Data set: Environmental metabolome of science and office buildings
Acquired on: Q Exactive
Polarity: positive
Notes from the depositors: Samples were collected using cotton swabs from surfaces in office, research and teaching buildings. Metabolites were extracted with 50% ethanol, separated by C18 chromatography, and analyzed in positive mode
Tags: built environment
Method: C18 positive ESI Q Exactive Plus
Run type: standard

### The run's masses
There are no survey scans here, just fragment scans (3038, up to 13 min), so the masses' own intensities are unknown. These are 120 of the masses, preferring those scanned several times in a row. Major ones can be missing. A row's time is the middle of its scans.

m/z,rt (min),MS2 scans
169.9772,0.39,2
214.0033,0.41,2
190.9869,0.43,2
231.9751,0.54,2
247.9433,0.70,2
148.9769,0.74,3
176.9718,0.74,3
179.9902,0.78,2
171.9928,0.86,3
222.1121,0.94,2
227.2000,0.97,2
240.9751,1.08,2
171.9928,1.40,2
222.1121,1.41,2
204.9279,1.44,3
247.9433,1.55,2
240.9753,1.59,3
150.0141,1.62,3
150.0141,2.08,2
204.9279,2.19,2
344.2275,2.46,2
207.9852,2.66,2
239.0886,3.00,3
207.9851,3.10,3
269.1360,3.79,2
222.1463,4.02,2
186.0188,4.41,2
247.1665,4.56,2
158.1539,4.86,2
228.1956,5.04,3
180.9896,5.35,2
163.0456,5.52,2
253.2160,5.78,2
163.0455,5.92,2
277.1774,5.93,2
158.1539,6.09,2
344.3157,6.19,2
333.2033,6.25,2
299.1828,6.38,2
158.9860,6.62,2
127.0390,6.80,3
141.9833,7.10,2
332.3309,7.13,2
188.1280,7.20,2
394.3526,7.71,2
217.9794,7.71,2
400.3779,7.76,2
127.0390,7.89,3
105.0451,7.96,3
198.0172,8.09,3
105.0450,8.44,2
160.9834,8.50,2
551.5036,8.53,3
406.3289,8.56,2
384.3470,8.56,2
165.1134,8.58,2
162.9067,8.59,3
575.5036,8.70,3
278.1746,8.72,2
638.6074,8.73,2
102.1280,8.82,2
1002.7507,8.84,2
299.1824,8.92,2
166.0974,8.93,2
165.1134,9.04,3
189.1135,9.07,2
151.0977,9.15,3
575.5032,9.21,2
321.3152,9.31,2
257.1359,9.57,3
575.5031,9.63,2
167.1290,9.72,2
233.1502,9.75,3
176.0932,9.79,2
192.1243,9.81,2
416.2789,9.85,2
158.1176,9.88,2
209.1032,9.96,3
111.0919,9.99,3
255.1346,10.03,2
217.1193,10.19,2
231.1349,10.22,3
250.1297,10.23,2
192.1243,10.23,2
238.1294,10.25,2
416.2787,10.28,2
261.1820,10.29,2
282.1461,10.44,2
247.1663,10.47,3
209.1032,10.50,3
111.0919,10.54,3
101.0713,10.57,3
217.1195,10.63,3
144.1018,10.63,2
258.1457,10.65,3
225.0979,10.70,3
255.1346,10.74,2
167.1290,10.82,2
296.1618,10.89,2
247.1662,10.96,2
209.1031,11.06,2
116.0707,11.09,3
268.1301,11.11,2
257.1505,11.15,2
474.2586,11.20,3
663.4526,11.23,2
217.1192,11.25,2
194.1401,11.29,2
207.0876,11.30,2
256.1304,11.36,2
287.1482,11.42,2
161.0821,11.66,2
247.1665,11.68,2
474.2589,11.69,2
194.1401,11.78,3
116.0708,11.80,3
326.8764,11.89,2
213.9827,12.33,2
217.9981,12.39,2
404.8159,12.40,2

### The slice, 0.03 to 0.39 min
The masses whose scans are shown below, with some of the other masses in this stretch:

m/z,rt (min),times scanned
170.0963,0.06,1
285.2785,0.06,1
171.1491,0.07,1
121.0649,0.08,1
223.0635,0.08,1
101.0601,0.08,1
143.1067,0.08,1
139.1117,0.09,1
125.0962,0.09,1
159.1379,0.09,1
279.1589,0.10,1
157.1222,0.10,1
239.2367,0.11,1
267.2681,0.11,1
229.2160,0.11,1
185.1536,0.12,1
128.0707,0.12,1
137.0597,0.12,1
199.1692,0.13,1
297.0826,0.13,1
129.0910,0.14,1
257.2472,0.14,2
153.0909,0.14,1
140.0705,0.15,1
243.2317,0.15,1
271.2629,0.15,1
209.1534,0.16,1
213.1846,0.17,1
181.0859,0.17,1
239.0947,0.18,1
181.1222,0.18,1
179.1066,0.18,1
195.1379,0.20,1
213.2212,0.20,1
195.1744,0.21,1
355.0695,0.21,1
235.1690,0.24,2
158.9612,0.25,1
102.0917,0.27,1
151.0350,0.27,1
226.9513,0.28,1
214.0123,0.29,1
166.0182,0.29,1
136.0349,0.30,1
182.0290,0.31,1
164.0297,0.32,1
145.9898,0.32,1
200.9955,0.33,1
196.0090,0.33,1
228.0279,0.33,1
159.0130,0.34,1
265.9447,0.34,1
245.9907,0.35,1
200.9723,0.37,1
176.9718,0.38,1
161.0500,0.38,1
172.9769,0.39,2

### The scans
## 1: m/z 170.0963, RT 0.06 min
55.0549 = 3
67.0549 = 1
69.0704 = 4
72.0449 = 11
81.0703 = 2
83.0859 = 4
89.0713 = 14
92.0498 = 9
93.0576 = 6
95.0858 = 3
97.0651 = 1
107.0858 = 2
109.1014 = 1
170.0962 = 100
The ion is C12H12N+.

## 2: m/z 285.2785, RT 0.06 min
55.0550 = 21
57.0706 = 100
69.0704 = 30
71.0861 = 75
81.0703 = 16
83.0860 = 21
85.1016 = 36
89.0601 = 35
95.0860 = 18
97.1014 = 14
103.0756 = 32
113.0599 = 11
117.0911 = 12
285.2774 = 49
[M+H]+ of C18H36O2; a weak lead is stearic acid, CCCCCCCCCCCCCCCCCC(=O)O or something close to it. Estimated probability 0.52. Class: Fatty Acyls.
Assigned peaks: m/z 55.0550 C4H7+ | m/z 57.0706 C4H9+ | m/z 69.0704 C5H9+ | m/z 71.0861 C5H11+ | m/z 81.0703 C6H9+ | m/z 83.0860 C6H11+ | m/z 85.1016 C6H13+ | m/z 95.0860 C7H11+ | m/z 97.1014 C7H13+ loss of C11H24O2 | m/z 103.0756 C5H11O2+ loss of C13H26 | m/z 117.0911 C6H13O2+ loss of C12H24 | m/z 285.2774 C18H37O2+ precursor

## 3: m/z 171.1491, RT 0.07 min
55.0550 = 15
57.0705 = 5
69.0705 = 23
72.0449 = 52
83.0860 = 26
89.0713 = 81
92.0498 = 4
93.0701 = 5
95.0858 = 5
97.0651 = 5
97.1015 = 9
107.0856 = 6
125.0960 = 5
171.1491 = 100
[M+H]+ of C9H18N2O; a weak lead is 3-Cyclohexyl-1,1-dimethylurea, CN(C)C(=O)NC1CCCCC1 or something close to it. Estimated probability 0.55.
Ranked candidates for C9H18N2O [M+H]+: 3-Cyclohexyl-1,1-dimethylurea, CN(C)C(=O)NC1CCCCC1 0.44 | other 0.56
Assigned peaks: m/z 55.0550 C4H7+ loss of C5H12N2O | m/z 57.0705 C4H9+ loss of C5H10N2O | m/z 69.0705 C5H9+ loss of C4H10N2O | m/z 72.0449 C3H6NO+ loss of C6H13N | m/z 83.0860 C6H11+ loss of C3H8N2O | m/z 89.0713 C3H9N2O+ loss of C6H10 | m/z 92.0498 C6H6N+ | m/z 93.0701 C7H9+ | m/z 95.0858 C7H11+ loss of C2H8N2O | m/z 97.0651 C6H9O+ loss of C3H10N2 | m/z 97.1015 C7H13+ loss of C2H6N2O | m/z 107.0856 C8H11+ | m/z 125.0960 C8H13O+ loss of CH6N2 | m/z 171.1491 C9H19N2O+ precursor

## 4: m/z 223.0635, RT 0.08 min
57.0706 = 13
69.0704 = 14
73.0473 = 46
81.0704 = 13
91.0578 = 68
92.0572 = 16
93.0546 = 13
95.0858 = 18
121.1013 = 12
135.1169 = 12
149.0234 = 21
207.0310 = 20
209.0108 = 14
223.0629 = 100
Fragments with one fitting formula: 95.0858 C7H11+, 93.0546 C3H9O3+, 81.0704 C6H9+, 69.0704 C5H9+, 57.0706 C4H9+.

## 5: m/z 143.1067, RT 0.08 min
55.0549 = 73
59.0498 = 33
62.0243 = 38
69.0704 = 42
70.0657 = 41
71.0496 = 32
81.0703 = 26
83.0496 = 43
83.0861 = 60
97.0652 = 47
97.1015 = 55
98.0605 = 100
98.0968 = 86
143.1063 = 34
Mass differences fit CH2O2 to 97.1015, C2H6O to 97.0652, C2H4O2 to 83.0861. Fragments with one fitting formula: 98.0968 C6H12N+, 98.0605 C5H8NO+, 97.1015 C7H13+, 97.0652 C6H9O+, 83.0861 C6H11+, 83.0496 C5H7O+, 81.0703 C6H9+, 71.0496 C4H7O+, 70.0657 C4H8N+, 69.0704 C5H9+, 59.0498 C3H7O+, 55.0549 C4H7+.

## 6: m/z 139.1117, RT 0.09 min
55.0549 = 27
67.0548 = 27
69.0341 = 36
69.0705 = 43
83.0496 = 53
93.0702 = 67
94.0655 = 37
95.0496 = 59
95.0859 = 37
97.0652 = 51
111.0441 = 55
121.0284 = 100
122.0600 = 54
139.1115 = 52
The ion is C9H15O+. Estimated probability 1.00.
Ranked candidates for C9H14O [M+H]+: 2,4-Nonadienal, CCCCC=CC=CC=O 0.25 | other 0.75
Assigned peaks: m/z 55.0549 C4H7+ loss of C5H8O | m/z 67.0548 C5H7+ loss of C4H8O | m/z 69.0341 C4H5O+ loss of C5H10 | m/z 69.0705 C5H9+ loss of C4H6O | m/z 83.0496 C5H7O+ loss of C4H8 | m/z 93.0702 C7H9+ loss of C2H6O | m/z 95.0496 C6H7O+ loss of C3H8 | m/z 95.0859 C7H11+ loss of C2H4O | m/z 97.0652 C6H9O+ loss of C3H6 | m/z 139.1115 C9H15O+ precursor

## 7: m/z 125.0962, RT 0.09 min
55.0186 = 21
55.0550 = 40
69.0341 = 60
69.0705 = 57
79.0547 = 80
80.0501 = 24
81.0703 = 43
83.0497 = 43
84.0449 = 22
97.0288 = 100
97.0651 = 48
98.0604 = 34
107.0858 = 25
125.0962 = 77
Mass differences fit C2H4 to 97.0651, C3H6 to 83.0497, C2H6O to 79.0547, C4H8 to 69.0341. Fragments with one fitting formula: 107.0858 C8H11+, 97.0651 C6H9O+, 83.0497 C5H7O+, 81.0703 C6H9+, 80.0501 C5H6N+, 79.0547 C6H7+, 69.0705 C5H9+, 69.0341 C4H5O+, 55.0186 C3H3O+.

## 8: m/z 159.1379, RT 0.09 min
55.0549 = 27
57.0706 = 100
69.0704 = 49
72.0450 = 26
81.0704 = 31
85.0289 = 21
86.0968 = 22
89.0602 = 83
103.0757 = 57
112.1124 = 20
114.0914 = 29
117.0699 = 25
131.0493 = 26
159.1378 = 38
Mass differences fit C4H8 to 103.0757. Fragments with one fitting formula: 114.0914 C6H12NO+, 112.1124 C7H14N+, 103.0757 C5H11O2+, 89.0602 C4H9O2+, 86.0968 C5H12N+, 69.0704 C5H9+, 57.0706 C4H9+, 55.0549 C4H7+.

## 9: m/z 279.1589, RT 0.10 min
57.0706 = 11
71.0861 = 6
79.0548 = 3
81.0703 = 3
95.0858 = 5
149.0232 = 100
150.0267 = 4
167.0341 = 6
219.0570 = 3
[M+H]+ of C16H22O4; best candidate, uncertain: MEHP, CCCCC(CC)COC(=O)c1ccccc1C(=O)O. Estimated probability 0.65. Class: Benzene and substituted derivatives.
Ranked candidates for C16H22O4 [M+H]+: MEHP, CCCCC(CC)COC(=O)c1ccccc1C(=O)O 0.65 | Octyl hydrogen phthalate, CCCCCCCCOC(=O)c1ccccc1C(=O)O 0.04 | other 0.31
Assigned peaks: m/z 57.0706 C4H9+ | m/z 71.0861 C5H11+ | m/z 95.0858 C7H11+ loss of C9H12O4 | m/z 149.0232 C8H5O3+ loss of C8H18O | m/z 167.0341 C8H7O4+ loss of C8H16

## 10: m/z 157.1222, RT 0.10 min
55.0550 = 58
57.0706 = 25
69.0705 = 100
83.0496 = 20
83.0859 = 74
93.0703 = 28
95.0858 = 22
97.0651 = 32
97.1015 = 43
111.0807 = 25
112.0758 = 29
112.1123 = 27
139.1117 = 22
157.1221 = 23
Mass differences fit H2O to 139.1117, C2H6O to 111.0807, C2H4O2 to 97.1015. Fragments with one fitting formula: 139.1117 C9H15O+, 112.1123 C7H14N+, 112.0758 C6H10NO+, 111.0807 C7H11O+, 97.1015 C7H13+, 97.0651 C6H9O+, 95.0858 C7H11+, 83.0859 C6H11+, 83.0496 C5H7O+, 69.0705 C5H9+, 57.0706 C4H9+, 55.0550 C4H7+.

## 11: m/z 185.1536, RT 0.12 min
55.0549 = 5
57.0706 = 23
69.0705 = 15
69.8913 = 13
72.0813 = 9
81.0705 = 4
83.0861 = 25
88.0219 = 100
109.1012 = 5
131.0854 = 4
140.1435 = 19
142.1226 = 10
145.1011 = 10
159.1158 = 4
Likely formula C11H20O2 ([M+H]+, ion C11H21O2+). Some main peaks are unassigned, so the spectrum may be mixed.

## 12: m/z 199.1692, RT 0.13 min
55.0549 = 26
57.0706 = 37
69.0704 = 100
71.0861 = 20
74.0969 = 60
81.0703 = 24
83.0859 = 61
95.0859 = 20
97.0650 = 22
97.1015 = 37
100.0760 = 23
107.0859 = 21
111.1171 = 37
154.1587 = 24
Fragments with one fitting formula: 154.1587 C10H20N+, 111.1171 C8H15+, 97.1015 C7H13+, 97.0650 C6H9O+, 95.0859 C7H11+, 83.0859 C6H11+, 81.0703 C6H9+, 71.0861 C5H11+, 69.0704 C5H9+, 57.0706 C4H9+, 55.0549 C4H7+.

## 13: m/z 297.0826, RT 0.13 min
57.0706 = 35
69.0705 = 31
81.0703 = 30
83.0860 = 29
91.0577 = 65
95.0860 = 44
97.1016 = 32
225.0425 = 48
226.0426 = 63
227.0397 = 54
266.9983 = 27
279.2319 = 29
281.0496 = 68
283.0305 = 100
Likely metal adduct ion. A better scan would help confirm this. Estimated probability 0.78.

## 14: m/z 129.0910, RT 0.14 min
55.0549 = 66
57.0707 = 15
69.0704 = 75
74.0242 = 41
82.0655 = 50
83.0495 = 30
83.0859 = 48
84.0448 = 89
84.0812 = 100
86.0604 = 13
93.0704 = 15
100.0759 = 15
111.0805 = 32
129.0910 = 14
Mass differences fit H2O to 111.0805, CH2O2 to 83.0859, C2H6O to 83.0495, C2H4O2 to 69.0704. Fragments with one fitting formula: 111.0805 C7H11O+, 100.0759 C5H10NO+, 86.0604 C4H8NO+, 84.0812 C5H10N+, 84.0448 C4H6NO+, 83.0859 C6H11+, 83.0495 C5H7O+, 82.0655 C5H8N+, 69.0704 C5H9+, 55.0549 C4H7+.

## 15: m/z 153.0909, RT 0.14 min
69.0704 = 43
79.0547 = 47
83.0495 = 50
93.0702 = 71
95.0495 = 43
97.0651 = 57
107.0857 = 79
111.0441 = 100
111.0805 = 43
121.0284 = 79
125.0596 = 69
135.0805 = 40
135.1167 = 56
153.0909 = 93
Likely formula C9H12O2 ([M+H]+, ion C9H13O2+). Estimated probability 0.74.
Ranked candidates for C9H12O2 [M+H]+: 2-Propenyl 2,4-hexadienoate, C=CCOC(=O)C=CC=CC 0.26 | [(2Z,4Z)-hepta-2,4,6-trienyl] acetate, C=CC=CC=CCOC(C)=O 0.07 | other 0.67
Assigned peaks: m/z 69.0704 C5H9+ loss of C4H4O2 | m/z 79.0547 C6H7+ loss of C3H6O2 | m/z 83.0495 C5H7O+ loss of C4H6O | m/z 93.0702 C7H9+ loss of C2H4O2 | m/z 95.0495 C6H7O+ loss of C3H6O | m/z 97.0651 C6H9O+ loss of C3H4O | m/z 107.0857 C8H11+ loss of CH2O2 | m/z 111.0441 C6H7O2+ loss of C3H6 | m/z 111.0805 C7H11O+ loss of C2H2O | m/z 125.0596 C7H9O2+ loss of C2H4 | m/z 135.0805 C9H11O+ loss of H2O | m/z 153.0909 C9H13O2+ precursor

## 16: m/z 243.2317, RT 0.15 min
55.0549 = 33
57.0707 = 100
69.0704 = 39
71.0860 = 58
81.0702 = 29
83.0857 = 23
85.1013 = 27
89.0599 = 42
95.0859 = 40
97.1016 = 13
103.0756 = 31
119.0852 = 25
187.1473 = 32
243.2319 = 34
Likely formula C15H30O2 ([M+H]+, ion C15H31O2+). Estimated probability 0.96. Class: Fatty Acyls.
Ranked candidates for C15H30O2 [M+H]+: Pentadecanoic acid, CCCCCCCCCCCCCCC(=O)O 0.12 | Methyl tetradecanoate, CCCCCCCCCCCCCC(=O)OC 0.04 | other 0.84
Assigned peaks: m/z 55.0549 C4H7+ loss of C11H24O2 | m/z 57.0707 C4H9+ loss of C11H22O2 | m/z 69.0704 C5H9+ loss of C10H22O2 | m/z 71.0860 C5H11+ loss of C10H20O2 | m/z 81.0702 C6H9+ | m/z 83.0857 C6H11+ loss of C9H20O2 | m/z 85.1013 C6H13+ loss of C9H18O2 | m/z 95.0859 C7H11+ | m/z 97.1016 C7H13+ loss of C8H18O2 | m/z 103.0756 C5H11O2+ loss of C10H20 | m/z 243.2319 C15H31O2+ precursor

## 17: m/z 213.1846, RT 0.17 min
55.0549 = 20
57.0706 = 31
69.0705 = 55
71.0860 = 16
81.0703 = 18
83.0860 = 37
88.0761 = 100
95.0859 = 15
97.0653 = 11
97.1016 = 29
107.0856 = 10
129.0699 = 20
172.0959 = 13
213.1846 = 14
The ion is C13H25O2+. Estimated probability 0.99.
Assigned peaks: m/z 55.0549 C4H7+ loss of C9H18O2 | m/z 57.0706 C4H9+ loss of C9H16O2 | m/z 69.0705 C5H9+ loss of C8H16O2 | m/z 71.0860 C5H11+ loss of C8H14O2 | m/z 81.0703 C6H9+ loss of C7H16O2 | m/z 83.0860 C6H11+ loss of C7H14O2 | m/z 95.0859 C7H11+ loss of C6H14O2 | m/z 97.0653 C6H9O+ loss of C7H16O | m/z 97.1016 C7H13+ loss of C6H12O2 | m/z 107.0856 C8H11+ | m/z 213.1846 C13H25O2+ precursor

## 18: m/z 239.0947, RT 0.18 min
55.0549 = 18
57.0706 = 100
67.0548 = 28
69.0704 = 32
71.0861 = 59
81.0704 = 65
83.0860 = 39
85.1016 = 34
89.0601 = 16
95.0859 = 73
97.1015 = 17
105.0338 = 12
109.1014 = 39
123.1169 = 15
Candidate ion formulas, none certain: C9H19O5S+ 0.88. Top candidate: [M+H]+ of C9H18O5S. If C9H19O5S+: fragments: 123.1169 C9H15+, 109.1014 C8H13+, 105.0338 C7H5O+, 97.1015 C7H13+, 95.0859 C7H11+, 89.0601 C4H9O2+, 85.1016 C6H13+, 83.0860 C6H11+, 81.0704 C6H9+, 71.0861 C5H11+, 69.0704 C5H9+, 67.0548 C5H7+, 57.0706 C4H9+, 55.0549 C4H7+.

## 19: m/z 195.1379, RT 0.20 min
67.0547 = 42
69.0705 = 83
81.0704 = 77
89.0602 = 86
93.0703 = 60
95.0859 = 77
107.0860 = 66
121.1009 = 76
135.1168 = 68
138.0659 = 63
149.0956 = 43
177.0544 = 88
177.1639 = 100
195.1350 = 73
The ion is C12H19O2+. Estimated probability 1.00.
Ranked candidates for C12H18O2 [M+H]+: C=C(C)C1CC=C(C)C(OC(C)=O)C1 0.06 | other 0.94
Assigned peaks: m/z 67.0547 C5H7+ loss of C7H12O2 | m/z 69.0705 C5H9+ loss of C7H10O2 | m/z 81.0704 C6H9+ loss of C6H10O2 | m/z 93.0703 C7H9+ loss of C5H10O2 | m/z 95.0859 C7H11+ loss of C5H8O2 | m/z 107.0860 C8H11+ loss of C4H8O2 | m/z 121.1009 C9H13+ loss of C3H6O2 | m/z 135.1168 C10H15+ loss of C2H4O2 | m/z 149.0956 C10H13O+ loss of C2H6O

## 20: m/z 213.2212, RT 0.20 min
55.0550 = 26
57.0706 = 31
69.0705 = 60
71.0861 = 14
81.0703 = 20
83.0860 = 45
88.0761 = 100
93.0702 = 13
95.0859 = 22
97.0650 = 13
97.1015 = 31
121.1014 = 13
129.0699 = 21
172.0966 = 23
Likely formula C14H28O ([M+H]+, ion C14H29O+). Estimated probability 0.89. Class: Fatty Acyls.
Assigned peaks: m/z 55.0550 C4H7+ loss of C10H22O | m/z 57.0706 C4H9+ loss of C10H20O | m/z 69.0705 C5H9+ loss of C9H20O | m/z 71.0861 C5H11+ loss of C9H18O | m/z 81.0703 C6H9+ | m/z 83.0860 C6H11+ loss of C8H18O | m/z 95.0859 C7H11+ | m/z 97.1015 C7H13+ loss of C7H16O

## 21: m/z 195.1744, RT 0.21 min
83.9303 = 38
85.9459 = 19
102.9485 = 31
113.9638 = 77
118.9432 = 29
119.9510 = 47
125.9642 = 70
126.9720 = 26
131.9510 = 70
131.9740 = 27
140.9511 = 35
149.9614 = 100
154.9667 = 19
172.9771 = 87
Tentative composition C13H23O+. Some main peaks are unassigned, so the spectrum may be mixed.

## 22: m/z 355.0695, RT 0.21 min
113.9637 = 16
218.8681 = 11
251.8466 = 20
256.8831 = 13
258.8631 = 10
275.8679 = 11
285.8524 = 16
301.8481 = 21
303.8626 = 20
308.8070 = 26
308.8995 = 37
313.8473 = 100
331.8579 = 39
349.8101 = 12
Likely inorganic or metal-containing ion. Estimated probability 0.80.

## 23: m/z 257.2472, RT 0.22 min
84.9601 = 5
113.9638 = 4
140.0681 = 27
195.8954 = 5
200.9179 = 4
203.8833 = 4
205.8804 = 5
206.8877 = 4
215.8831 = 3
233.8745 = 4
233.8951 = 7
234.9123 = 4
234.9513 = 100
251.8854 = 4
Tentative composition C16H33O2+. A better scan would help confirm this. Some main peaks are unassigned, so the spectrum may be mixed.

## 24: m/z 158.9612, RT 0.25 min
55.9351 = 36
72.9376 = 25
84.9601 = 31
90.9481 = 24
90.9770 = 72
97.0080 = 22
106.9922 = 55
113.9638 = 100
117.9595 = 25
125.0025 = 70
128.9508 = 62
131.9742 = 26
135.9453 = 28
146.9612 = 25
Likely inorganic or metal-containing ion. Estimated probability 0.80.

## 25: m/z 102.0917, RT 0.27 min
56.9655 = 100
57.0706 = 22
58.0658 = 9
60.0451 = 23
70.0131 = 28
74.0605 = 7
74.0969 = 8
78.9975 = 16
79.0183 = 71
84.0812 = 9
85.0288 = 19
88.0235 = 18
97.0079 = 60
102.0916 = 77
The ion is C5H12NO+. Some main peaks are unassigned, so the spectrum may be mixed.

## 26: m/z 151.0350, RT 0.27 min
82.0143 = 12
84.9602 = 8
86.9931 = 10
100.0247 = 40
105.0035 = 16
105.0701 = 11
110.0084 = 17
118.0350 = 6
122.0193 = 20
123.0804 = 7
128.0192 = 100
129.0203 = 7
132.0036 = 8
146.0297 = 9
Reads as magnesium adduct ion (MgC5H7N2O2+). Estimated probability 0.79.

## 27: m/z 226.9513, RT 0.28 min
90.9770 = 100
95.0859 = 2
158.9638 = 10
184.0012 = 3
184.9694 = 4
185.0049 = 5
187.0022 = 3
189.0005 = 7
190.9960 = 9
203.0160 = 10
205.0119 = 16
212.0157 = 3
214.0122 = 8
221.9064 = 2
Likely salt cluster ion. A better scan would help confirm this. Estimated probability 0.78.

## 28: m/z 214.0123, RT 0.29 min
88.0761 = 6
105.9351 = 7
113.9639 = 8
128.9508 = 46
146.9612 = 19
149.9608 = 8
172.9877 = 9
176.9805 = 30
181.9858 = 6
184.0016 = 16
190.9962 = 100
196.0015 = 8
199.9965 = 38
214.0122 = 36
Likely inorganic or metal-containing ion. Estimated probability 0.80.

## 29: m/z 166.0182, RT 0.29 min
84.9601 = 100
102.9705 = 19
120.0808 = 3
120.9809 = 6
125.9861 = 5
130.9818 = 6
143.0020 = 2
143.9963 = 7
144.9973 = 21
Likely inorganic or metal-containing ion. Estimated probability 0.80.

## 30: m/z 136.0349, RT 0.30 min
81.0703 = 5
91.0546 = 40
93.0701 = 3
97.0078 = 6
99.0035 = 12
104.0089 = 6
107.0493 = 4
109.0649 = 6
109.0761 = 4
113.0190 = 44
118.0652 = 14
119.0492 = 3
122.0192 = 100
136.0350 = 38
Fragments with one fitting formula: 91.0546 C7H7+.

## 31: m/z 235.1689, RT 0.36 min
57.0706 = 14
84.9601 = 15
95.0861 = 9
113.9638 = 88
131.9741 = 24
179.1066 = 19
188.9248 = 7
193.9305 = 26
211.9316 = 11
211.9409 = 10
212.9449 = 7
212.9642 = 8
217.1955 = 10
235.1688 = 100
Tentative composition C15H23O2+.

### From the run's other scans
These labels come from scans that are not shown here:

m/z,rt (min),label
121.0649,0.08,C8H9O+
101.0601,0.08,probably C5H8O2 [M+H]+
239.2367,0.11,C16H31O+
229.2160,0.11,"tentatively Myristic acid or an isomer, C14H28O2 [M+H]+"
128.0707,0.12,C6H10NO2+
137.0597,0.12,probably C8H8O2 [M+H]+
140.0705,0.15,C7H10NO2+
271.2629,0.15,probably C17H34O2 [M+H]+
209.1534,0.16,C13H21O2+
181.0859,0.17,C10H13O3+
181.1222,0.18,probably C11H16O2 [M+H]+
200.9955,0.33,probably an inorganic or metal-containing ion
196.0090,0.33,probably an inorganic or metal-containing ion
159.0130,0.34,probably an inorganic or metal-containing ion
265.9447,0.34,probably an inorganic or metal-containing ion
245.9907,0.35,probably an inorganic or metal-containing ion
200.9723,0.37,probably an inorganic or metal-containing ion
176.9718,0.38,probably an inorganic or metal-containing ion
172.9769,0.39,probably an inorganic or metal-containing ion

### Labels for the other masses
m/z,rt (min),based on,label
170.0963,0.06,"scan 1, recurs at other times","probably C12H12N+ (perhaps background, or a peak's tail)"
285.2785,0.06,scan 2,"tentatively stearic acid or an isomer, C18H36O2 [M+H]+"
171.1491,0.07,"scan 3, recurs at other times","tentatively 3-Cyclohexyl-1,1-dimethylurea or an isomer, C9H18N2O [M+H]+ (perhaps background, or a peak's tail)"
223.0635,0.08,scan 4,unlabelled
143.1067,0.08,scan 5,unlabelled
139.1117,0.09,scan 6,C9H15O+
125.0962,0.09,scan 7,unlabelled
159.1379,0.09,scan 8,unlabelled
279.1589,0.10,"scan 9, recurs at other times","tentatively MEHP, C16H22O4 [M+H]+, usually a lab contaminant (perhaps background, or a peak's tail)"
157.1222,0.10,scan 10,unlabelled
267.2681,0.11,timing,probably [M+H-H2O]+ of the molecule that gives 285.2785 (tentatively stearic acid or an isomer)
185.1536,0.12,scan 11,probably C11H20O2 [M+H]+ (the spectrum may be mixed)
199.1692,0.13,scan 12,unlabelled
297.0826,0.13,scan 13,probably a metal adduct ion
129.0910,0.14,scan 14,unlabelled
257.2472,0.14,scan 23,tentatively C16H33O2+ (the spectrum may be mixed)
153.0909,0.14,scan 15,probably C9H12O2 [M+H]+
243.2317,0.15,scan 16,probably C15H30O2 [M+H]+
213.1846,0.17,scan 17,C13H25O2+
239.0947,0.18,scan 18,unlabelled
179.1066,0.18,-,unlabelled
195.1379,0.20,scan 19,C12H19O2+
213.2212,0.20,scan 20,probably C14H28O [M+H]+
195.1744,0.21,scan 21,tentatively C13H23O+ (the spectrum may be mixed)
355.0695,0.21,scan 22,probably an inorganic or metal-containing ion
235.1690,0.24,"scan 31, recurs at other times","tentatively C15H23O2+ (perhaps background, or a peak's tail)"
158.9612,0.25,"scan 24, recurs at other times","probably an inorganic or metal-containing ion (perhaps background, or a peak's tail)"
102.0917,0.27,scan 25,probably C5H12NO+ (the spectrum may be mixed)
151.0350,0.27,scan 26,probably a magnesium adduct ion
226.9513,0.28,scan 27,probably a salt cluster ion
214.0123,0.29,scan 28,probably an inorganic or metal-containing ion
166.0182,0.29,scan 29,probably an inorganic or metal-containing ion
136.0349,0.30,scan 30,unlabelled
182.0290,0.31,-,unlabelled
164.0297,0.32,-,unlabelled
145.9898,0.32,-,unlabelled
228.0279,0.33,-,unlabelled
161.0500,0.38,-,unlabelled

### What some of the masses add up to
- At 0.06 min, 2 masses probably come from one molecule, tentatively stearic acid or an isomer (C18H36O2): 285.2785 [M+H]+ and 267.2681 [M+H-H2O]+.